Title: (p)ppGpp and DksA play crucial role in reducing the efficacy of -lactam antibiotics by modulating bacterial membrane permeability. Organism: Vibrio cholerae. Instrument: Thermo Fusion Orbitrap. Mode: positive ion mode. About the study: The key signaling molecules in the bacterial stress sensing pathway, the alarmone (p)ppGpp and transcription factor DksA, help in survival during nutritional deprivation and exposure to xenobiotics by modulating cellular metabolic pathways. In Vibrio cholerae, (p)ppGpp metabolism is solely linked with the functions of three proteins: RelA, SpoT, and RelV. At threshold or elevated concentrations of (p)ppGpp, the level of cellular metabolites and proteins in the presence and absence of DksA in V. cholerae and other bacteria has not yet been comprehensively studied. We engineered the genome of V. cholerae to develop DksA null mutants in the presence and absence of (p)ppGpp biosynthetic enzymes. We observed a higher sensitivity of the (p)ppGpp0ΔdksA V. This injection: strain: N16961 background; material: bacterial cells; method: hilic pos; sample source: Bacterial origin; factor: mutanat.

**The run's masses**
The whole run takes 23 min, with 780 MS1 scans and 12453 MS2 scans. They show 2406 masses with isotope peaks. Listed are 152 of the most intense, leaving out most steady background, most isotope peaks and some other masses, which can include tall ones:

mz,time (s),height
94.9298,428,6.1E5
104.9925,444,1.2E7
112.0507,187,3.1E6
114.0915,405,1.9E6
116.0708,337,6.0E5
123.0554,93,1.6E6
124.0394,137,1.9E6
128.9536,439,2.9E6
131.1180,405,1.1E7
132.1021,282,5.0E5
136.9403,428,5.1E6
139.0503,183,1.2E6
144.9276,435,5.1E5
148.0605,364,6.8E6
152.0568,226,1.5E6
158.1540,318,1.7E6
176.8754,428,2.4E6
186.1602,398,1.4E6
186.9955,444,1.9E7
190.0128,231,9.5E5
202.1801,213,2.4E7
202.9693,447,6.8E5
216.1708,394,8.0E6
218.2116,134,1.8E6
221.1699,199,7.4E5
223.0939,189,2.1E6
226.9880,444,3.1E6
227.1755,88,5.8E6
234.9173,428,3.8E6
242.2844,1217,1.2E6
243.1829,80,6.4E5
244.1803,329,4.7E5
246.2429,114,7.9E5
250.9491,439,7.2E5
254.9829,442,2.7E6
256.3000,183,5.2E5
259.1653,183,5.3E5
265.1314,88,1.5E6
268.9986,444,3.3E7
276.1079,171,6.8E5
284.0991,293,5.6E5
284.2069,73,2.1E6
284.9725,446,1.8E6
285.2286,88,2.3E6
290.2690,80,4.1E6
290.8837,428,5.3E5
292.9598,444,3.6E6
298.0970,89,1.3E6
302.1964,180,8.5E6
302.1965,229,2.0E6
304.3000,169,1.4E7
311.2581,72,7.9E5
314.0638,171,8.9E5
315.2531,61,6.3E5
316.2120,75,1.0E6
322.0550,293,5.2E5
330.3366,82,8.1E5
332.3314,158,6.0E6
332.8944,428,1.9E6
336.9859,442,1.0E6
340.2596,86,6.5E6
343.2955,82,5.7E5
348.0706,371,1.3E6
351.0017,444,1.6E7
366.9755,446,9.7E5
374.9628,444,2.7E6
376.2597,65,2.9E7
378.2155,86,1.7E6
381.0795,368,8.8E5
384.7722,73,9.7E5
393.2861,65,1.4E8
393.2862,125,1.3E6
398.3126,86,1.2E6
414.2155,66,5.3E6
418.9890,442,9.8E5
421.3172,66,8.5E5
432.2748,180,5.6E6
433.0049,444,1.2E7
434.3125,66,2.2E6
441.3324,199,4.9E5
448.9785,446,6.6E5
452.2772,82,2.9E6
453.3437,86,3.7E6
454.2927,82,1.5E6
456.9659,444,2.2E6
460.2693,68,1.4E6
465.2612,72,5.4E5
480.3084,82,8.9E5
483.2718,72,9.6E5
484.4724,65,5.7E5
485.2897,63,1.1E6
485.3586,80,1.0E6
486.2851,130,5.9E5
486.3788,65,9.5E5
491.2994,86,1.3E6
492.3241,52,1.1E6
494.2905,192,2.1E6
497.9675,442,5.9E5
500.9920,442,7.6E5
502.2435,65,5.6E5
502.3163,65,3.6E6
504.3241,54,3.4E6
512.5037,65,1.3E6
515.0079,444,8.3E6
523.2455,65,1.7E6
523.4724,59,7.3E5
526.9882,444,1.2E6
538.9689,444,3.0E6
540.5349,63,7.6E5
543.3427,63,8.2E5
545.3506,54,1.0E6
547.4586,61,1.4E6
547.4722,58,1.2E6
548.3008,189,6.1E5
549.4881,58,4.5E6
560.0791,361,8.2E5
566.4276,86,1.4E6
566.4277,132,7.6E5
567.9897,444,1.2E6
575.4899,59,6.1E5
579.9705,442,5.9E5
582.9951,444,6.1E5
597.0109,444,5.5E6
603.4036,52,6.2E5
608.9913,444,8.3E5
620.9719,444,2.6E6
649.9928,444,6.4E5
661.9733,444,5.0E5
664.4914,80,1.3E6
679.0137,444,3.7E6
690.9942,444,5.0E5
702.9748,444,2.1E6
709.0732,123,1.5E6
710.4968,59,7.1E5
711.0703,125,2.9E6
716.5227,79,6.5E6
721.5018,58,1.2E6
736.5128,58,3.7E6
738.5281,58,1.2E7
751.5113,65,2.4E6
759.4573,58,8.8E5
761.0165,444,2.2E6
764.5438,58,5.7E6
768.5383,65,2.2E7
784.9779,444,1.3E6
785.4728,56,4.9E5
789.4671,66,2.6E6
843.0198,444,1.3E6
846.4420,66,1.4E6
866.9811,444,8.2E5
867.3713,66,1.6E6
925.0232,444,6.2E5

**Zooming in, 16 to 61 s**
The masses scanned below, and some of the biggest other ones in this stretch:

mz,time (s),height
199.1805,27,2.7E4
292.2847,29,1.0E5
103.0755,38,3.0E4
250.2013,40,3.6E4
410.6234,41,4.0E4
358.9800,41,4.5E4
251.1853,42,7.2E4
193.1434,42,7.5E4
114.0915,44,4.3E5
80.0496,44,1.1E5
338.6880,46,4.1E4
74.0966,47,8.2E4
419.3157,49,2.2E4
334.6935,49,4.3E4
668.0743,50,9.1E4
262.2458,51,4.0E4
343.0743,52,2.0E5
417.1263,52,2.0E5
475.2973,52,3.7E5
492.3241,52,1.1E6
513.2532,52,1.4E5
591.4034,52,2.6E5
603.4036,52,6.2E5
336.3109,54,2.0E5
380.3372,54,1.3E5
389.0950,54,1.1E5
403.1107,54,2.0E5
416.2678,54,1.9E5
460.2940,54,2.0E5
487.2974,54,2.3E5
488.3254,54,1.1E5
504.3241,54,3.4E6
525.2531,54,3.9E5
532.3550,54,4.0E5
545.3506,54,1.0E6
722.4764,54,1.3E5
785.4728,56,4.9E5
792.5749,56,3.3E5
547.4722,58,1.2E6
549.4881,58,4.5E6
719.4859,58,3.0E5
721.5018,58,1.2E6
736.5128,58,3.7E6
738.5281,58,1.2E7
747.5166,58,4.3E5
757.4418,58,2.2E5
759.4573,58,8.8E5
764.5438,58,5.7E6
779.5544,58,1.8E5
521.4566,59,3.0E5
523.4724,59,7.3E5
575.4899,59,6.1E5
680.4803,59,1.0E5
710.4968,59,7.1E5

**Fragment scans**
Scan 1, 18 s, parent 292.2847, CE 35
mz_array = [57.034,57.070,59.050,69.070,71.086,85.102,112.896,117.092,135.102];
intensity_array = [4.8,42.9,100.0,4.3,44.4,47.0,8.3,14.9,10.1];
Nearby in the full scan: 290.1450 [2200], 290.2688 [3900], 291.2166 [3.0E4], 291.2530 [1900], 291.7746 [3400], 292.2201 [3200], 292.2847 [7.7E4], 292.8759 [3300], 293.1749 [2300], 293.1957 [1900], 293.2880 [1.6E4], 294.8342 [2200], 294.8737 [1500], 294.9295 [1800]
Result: C16H38NO3+; most likely C16H34O3 as [M+NH4]+. No structure assigned.
Peak assignments: m/z 135.102 C6H15O3+; m/z 117.092 C6H13O2+; m/z 85.102 C6H13+; m/z 71.086 C5H11+; m/z 69.070 C5H9+; m/z 59.050 C3H7O+; m/z 57.070 C4H9+; m/z 57.034 C3H5O+

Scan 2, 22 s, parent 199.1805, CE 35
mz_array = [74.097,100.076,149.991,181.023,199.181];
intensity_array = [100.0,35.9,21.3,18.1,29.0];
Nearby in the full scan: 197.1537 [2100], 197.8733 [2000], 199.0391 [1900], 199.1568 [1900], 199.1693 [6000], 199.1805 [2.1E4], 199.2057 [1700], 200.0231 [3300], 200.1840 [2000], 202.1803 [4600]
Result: C11H23N2O+; most likely C11H22N2O as [M+H]+. No structure assigned. Class: Organic carbonic acids and derivatives.
Chance of each structure for C11H22N2O [M+H]+: 3-cyclohexyl-1,1-diethylurea, CCN(CC)C(=O)NC1CCCCC1, p=0.37; other, p=0.63
Peak assignments: m/z 199.181 C11H23N2O+ precursor; m/z 100.076 C5H10NO+ (C6H13N lost); m/z 74.097 C4H12N+

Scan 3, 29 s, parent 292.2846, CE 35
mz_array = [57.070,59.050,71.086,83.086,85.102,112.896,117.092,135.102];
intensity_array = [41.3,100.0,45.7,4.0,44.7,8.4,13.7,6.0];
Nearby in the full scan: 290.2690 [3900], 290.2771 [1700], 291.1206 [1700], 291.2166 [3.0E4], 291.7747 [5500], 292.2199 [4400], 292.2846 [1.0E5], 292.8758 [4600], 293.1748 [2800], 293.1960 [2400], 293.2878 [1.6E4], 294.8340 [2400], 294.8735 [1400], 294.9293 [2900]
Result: C16H38NO3+; most likely C16H34O3 as [M+NH4]+. No structure assigned.
Peak assignments: m/z 135.102 C6H15O3+; m/z 117.092 C6H13O2+; m/z 85.102 C6H13+; m/z 83.086 C6H11+; m/z 71.086 C5H11+; m/z 59.050 C3H7O+; m/z 57.070 C4H9+

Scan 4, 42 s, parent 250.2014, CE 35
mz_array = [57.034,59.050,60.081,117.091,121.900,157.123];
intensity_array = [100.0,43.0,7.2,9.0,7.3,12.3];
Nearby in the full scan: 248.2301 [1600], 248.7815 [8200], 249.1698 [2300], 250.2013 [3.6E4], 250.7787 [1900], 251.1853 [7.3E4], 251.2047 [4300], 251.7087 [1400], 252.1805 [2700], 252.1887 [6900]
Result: Best ion formula, uncertain: C12H28NO4+.
Peak assignments: m/z 157.123 C9H17O2+; m/z 117.091 C6H13O2+; m/z 59.050 C3H7O+; m/z 57.034 C3H5O+

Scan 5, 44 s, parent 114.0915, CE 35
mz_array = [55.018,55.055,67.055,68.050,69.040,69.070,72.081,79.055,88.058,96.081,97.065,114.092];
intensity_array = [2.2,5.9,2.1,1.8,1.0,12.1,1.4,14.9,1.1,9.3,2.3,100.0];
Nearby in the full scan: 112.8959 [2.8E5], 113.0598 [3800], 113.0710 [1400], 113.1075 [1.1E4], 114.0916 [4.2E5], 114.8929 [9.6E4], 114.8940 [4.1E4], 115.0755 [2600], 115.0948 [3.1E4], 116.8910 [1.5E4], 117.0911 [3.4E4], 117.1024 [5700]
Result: Composition C6H12NO+; not identified further.
Peak assignments: m/z 114.092 C6H12NO+ precursor; m/z 97.065 C6H9O+ (NH3 lost); m/z 96.081 C6H10N+ (H2O lost); m/z 79.055 C6H7+ (H2O + NH3 lost); m/z 72.081 C4H10N+ (C2H2O lost); m/z 69.070 C5H9+ (CH3NO lost); m/z 68.050 C4H6N+ (C2H6O lost); m/z 67.055 C5H7+ (CH5NO lost); m/z 55.055 C4H7+ (C2H5NO lost); m/z 55.018 C3H3O+ (C3H9N lost)

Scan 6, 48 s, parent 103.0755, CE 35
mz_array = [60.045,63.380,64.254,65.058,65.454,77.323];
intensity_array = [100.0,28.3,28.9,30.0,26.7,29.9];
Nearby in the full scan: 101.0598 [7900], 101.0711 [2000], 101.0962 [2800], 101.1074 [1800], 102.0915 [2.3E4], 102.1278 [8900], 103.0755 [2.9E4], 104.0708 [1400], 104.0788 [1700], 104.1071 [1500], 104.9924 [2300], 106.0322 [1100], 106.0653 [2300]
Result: Composition C5H11O2+; not identified further. This scan alone may not settle the call. Much of the strong signal is not assigned to this ion.

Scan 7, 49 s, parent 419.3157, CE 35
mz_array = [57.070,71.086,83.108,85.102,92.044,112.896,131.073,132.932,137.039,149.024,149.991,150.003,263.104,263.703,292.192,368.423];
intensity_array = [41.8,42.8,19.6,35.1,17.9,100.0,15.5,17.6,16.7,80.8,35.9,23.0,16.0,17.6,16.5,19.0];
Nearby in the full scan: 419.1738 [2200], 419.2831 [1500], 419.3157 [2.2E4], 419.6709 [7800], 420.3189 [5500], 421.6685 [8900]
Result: Best ion formula, uncertain: C26H43O4+. The call may need more than this one scan. Much of the strong signal is not assigned to this ion.

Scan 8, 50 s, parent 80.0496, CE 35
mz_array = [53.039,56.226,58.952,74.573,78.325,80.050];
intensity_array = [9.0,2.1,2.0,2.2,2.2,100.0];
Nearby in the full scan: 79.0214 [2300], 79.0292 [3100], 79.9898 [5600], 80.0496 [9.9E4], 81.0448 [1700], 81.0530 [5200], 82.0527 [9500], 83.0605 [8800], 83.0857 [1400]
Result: Composition C5H6N+; not identified further. This scan alone may not settle the call.
Peak assignments: m/z 80.050 C5H6N+ precursor; m/z 53.039 C4H5+ (HCN lost)

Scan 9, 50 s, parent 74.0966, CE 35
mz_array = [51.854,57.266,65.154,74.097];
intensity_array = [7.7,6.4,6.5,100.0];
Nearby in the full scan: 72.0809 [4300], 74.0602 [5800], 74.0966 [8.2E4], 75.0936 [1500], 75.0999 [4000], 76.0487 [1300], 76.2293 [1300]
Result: Composition C4H12N+; not identified further. Possibly formed in the source.

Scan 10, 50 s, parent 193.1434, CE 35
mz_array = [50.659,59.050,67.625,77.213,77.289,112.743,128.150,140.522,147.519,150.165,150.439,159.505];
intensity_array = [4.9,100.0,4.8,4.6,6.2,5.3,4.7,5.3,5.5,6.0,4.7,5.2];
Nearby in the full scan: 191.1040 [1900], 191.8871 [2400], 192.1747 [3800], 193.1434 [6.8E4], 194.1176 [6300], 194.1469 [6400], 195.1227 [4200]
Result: Composition C9H21O4+; not identified further.
Peak assignments: m/z 59.050 C3H7O+

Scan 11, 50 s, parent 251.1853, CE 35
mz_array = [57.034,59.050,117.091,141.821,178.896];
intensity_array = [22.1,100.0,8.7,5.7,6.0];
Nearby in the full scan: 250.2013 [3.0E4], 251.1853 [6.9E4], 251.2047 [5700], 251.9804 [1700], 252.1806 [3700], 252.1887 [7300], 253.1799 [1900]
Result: Tentatively Tetrapropylene glycol, CC(O)COC(C)COC(C)COC(C)CO (C12H26O5, [M+H]+). Class: Organooxygen compounds.
Chance of each structure for C12H26O5 [M+H]+: Tetrapropylene glycol, CC(O)COC(C)COC(C)COC(C)CO, p=0.52; CC(O)COC(C)COCC(C)OCC(C)O, p=0.06; 1-[2-[2-(2-hydroxypropoxy)propoxy]propoxy]propan-2-ol, CC(O)COCC(C)OCC(C)OCC(C)O, p=0.05; CC(O)COCC(C)OC(C)COCC(C)O, p=0.05; 3-[3-[3-(3-hydroxypropoxy)propoxy]propoxy]propan-1-ol, OCCCOCCCOCCCOCCCO, p=0.05; other, p=0.27
Peak assignments: m/z 117.091 C6H13O2+; m/z 59.050 C3H7O+; m/z 57.034 C3H5O+

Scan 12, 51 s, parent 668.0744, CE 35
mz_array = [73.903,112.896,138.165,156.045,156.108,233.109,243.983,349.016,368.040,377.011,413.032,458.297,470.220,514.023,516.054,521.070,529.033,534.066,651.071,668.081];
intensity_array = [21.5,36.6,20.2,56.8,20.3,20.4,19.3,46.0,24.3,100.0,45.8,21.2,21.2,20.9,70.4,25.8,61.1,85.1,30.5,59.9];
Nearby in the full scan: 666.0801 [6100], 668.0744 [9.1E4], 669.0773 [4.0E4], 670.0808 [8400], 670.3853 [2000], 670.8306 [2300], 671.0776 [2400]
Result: Candidate ion formulas, none certain: C18H28N3O20P2+ 0.60. Top candidate: [M+H]+ of C18H27N3O20P2. Assuming C18H28N3O20P2+: fragment formulas: 368.040 C11H15NO11P+, 233.109 C16H13N2+. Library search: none.

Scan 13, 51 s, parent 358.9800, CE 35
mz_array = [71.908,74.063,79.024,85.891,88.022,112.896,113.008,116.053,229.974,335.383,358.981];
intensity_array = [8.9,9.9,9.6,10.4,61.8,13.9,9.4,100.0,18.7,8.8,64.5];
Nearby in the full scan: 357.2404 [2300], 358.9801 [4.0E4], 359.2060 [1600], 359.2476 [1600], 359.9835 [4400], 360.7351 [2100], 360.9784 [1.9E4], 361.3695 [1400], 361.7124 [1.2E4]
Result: Reads as aluminium adduct ion (AlC15H8O7S+).

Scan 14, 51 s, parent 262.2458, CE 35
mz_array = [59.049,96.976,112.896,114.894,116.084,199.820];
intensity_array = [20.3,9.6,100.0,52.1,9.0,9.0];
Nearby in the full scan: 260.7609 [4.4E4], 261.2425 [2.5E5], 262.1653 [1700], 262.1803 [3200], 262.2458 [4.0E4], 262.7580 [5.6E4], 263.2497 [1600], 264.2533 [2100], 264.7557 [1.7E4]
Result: Composition C15H33O3+; not identified further. What was isolated is the M+1 isotope of that ion. The spectrum may be mixed.

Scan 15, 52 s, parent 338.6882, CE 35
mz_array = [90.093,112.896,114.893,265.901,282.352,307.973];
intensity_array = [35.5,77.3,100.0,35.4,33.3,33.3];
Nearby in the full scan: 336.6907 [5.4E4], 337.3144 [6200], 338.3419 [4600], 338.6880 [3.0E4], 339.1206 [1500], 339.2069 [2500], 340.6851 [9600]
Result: Likely inorganic or metal-containing ion.

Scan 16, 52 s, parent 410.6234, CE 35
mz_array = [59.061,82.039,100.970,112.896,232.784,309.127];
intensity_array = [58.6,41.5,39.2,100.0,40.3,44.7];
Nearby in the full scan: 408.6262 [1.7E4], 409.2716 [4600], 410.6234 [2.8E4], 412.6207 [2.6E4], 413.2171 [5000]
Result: Likely inorganic or metal-containing ion. This scan alone may not settle the call.

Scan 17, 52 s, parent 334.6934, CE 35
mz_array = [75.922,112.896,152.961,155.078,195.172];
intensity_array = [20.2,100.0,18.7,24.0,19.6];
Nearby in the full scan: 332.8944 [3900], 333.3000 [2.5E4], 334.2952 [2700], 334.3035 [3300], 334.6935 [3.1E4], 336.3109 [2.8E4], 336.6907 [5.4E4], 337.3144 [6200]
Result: Likely inorganic or metal-containing ion.

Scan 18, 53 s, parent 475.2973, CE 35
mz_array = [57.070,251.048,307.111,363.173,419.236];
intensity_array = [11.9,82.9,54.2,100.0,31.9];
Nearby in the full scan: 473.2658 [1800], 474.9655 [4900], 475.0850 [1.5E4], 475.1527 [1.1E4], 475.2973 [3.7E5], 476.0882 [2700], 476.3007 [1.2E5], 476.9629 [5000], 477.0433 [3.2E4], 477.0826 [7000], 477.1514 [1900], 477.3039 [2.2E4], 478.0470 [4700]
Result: Composition C28H44O4P+; not identified further. Class: Organic phosphoric acids and derivatives.
Peak assignments: m/z 419.236 C24H36O4P+ (C4H8 lost); m/z 363.173 C20H28O4P+; m/z 307.111 C16H20O4P+; m/z 251.048 C12H12O4P+; m/z 57.070 C4H9+

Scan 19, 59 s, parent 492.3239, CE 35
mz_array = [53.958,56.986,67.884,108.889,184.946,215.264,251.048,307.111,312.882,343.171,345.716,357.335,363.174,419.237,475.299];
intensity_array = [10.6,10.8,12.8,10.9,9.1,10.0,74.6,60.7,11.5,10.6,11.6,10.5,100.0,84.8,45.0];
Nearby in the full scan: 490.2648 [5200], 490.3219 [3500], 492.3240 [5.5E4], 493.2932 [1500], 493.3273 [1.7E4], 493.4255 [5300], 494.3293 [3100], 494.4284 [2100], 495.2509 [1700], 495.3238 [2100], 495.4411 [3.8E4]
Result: Elutes with scan 18, and the two masses fit one molecule, C28H43O4P, as [M+H]+ there and [M+NH4]+ here. [M+NH4]+ of C28H43O4P, probably bis(2,4-ditert-butylphenyl) hydrogen phosphate, CC(C)(C)c1ccc(OP(=O)(O)Oc2ccc(C(C)(C)C)cc2C(C)(C)C)c(C(C)(C)C)c1. Class: Organic phosphoric acids and derivatives.
Chance of each structure for C28H43O4P [M+NH4]+: bis(2,4-ditert-butylphenyl) hydrogen phosphate, CC(C)(C)c1ccc(OP(=O)(O)Oc2ccc(C(C)(C)C)cc2C(C)(C)C)c(C(C)(C)C)c1, p=0.71; other, p=0.29
Peak assignments: m/z 475.299 C28H44O4P+ (NH3 lost); m/z 419.237 C24H36O4P+ (C4H11N lost); m/z 363.174 C20H28O4P+; m/z 307.111 C16H20O4P+; m/z 251.048 C12H12O4P+

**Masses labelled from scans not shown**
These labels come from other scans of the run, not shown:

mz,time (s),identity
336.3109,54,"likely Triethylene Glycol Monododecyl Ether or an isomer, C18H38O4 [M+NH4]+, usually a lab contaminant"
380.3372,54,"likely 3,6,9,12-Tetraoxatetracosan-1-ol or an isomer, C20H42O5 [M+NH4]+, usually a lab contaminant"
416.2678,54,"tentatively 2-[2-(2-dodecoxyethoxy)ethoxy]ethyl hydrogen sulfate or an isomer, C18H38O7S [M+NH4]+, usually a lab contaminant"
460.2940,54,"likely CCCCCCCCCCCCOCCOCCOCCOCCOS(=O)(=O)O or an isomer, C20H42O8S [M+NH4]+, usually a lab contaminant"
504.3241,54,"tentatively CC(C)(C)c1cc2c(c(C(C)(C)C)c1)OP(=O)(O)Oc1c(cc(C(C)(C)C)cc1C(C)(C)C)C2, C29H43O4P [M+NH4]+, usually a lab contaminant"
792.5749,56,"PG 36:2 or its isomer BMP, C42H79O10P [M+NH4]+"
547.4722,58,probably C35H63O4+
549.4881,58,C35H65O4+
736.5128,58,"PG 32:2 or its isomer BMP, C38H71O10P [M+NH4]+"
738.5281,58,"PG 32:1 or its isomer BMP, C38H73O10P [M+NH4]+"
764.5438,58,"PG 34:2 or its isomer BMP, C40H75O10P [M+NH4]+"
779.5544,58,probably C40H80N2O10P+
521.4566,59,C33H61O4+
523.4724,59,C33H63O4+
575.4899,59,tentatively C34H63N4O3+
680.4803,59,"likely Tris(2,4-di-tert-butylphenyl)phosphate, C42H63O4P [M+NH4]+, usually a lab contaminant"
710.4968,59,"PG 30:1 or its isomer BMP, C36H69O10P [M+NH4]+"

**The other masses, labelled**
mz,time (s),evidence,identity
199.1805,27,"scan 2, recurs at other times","probably C11H22N2O [M+H]+ (perhaps background, or a peak's tail)"
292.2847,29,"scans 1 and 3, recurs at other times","probably C16H34O3 [M+NH4]+ (perhaps background, or a peak's tail)"
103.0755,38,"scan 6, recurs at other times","probably C5H11O2+ (the spectrum may be mixed) (perhaps background, or a peak's tail)"
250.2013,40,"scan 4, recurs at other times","tentatively C12H28NO4+ (perhaps background, or a peak's tail)"
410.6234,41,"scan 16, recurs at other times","probably an inorganic or metal-containing ion (perhaps background, or a peak's tail)"
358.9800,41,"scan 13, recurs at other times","probably an aluminium adduct ion (perhaps background, or a peak's tail)"
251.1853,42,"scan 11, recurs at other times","tentatively Tetrapropylene glycol, C12H26O5 [M+H]+, usually a lab contaminant (perhaps background, or a peak's tail)"
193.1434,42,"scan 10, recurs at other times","C9H21O4+ (perhaps background, or a peak's tail)"
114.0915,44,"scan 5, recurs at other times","C6H12NO+ (perhaps background, or a peak's tail)"
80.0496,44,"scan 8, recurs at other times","probably C5H6N+ (perhaps background, or a peak's tail)"
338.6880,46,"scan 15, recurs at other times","probably an inorganic or metal-containing ion (perhaps background, or a peak's tail)"
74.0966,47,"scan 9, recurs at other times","probably C4H12N+ (perhaps background, or a peak's tail)"
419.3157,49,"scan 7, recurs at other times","tentatively C26H43O4+ (the spectrum may be mixed) (perhaps background, or a peak's tail)"
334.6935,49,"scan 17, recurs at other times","probably an inorganic or metal-containing ion (perhaps background, or a peak's tail)"
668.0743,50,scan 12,no label
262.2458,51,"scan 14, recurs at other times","perhaps an isotope peak of C15H33O3+ (perhaps background, or a peak's tail)"
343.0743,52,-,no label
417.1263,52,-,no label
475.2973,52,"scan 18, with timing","probably [M+H]+ of the molecule that gives 492.3241 (C28H43O4P), usually a lab contaminant"
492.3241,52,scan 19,"likely bis(2,4-ditert-butylphenyl) hydrogen phosphate, C28H43O4P [M+NH4]+, usually a lab contaminant"
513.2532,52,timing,"probably [M+K]+ of the molecule that gives 492.3241 (C28H43O4P), usually a lab contaminant"
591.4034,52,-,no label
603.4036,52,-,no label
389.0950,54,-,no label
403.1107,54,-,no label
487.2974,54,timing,"probably [M+H]+ of the molecule that gives 504.3241 (C29H43O4P), usually a lab contaminant"
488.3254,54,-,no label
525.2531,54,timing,"probably [M+K]+ of the molecule that gives 504.3241 (C29H43O4P), usually a lab contaminant"
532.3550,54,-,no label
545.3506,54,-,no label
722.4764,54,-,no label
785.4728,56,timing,probably [M+K]+ of the molecule that gives 764.5438 (PG 34:2 or its isomer BMP)
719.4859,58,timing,probably [M+H]+ of the molecule that gives 736.5128 (PG 32:2 or its isomer BMP)
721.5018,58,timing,probably [M+H]+ of the molecule that gives 738.5281 (PG 32:1 or its isomer BMP)
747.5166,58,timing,probably [M+H]+ of the molecule that gives 764.5438 (PG 34:2 or its isomer BMP)
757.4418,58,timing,probably [M+K]+ of the molecule that gives 736.5128 (PG 32:2 or its isomer BMP)
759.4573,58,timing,probably [M+K]+ of the molecule that gives 738.5281 (PG 32:1 or its isomer BMP)

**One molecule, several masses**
- At 52 s, 3 masses probably come from one molecule, likely bis(2,4-ditert-butylphenyl) hydrogen phosphate (C28H43O4P), usually a lab contaminant: 492.3241 [M+NH4]+, 475.2973 [M+H]+ and 513.2532 [M+K]+.
- At 54 s, 3 masses probably come from one molecule, tentatively CC(C)(C)c1cc2c(c(C(C)(C)C)c1)OP(=O)(O)Oc1c(cc(C(C)(C)C)cc1C(C)(C)C)C2 (C29H43O4P), usually a lab contaminant: 504.3241 [M+NH4]+, 487.2974 [M+H]+ and 525.2531 [M+K]+.
- At 58 s, 3 masses probably come from one molecule, PG 32:1 or its isomer BMP (C38H73O10P): 738.5281 [M+NH4]+, 721.5018 [M+H]+ and 759.4573 [M+K]+.
- At 58 s, 3 masses probably come from one molecule, PG 34:2 or its isomer BMP (C40H75O10P): 764.5438 [M+NH4]+, 747.5166 [M+H]+ and 785.4728 [M+K]+.
- At 58 s, 3 masses probably come from one molecule, PG 32:2 or its isomer BMP (C38H71O10P): 736.5128 [M+NH4]+, 719.4859 [M+H]+ and 757.4418 [M+K]+.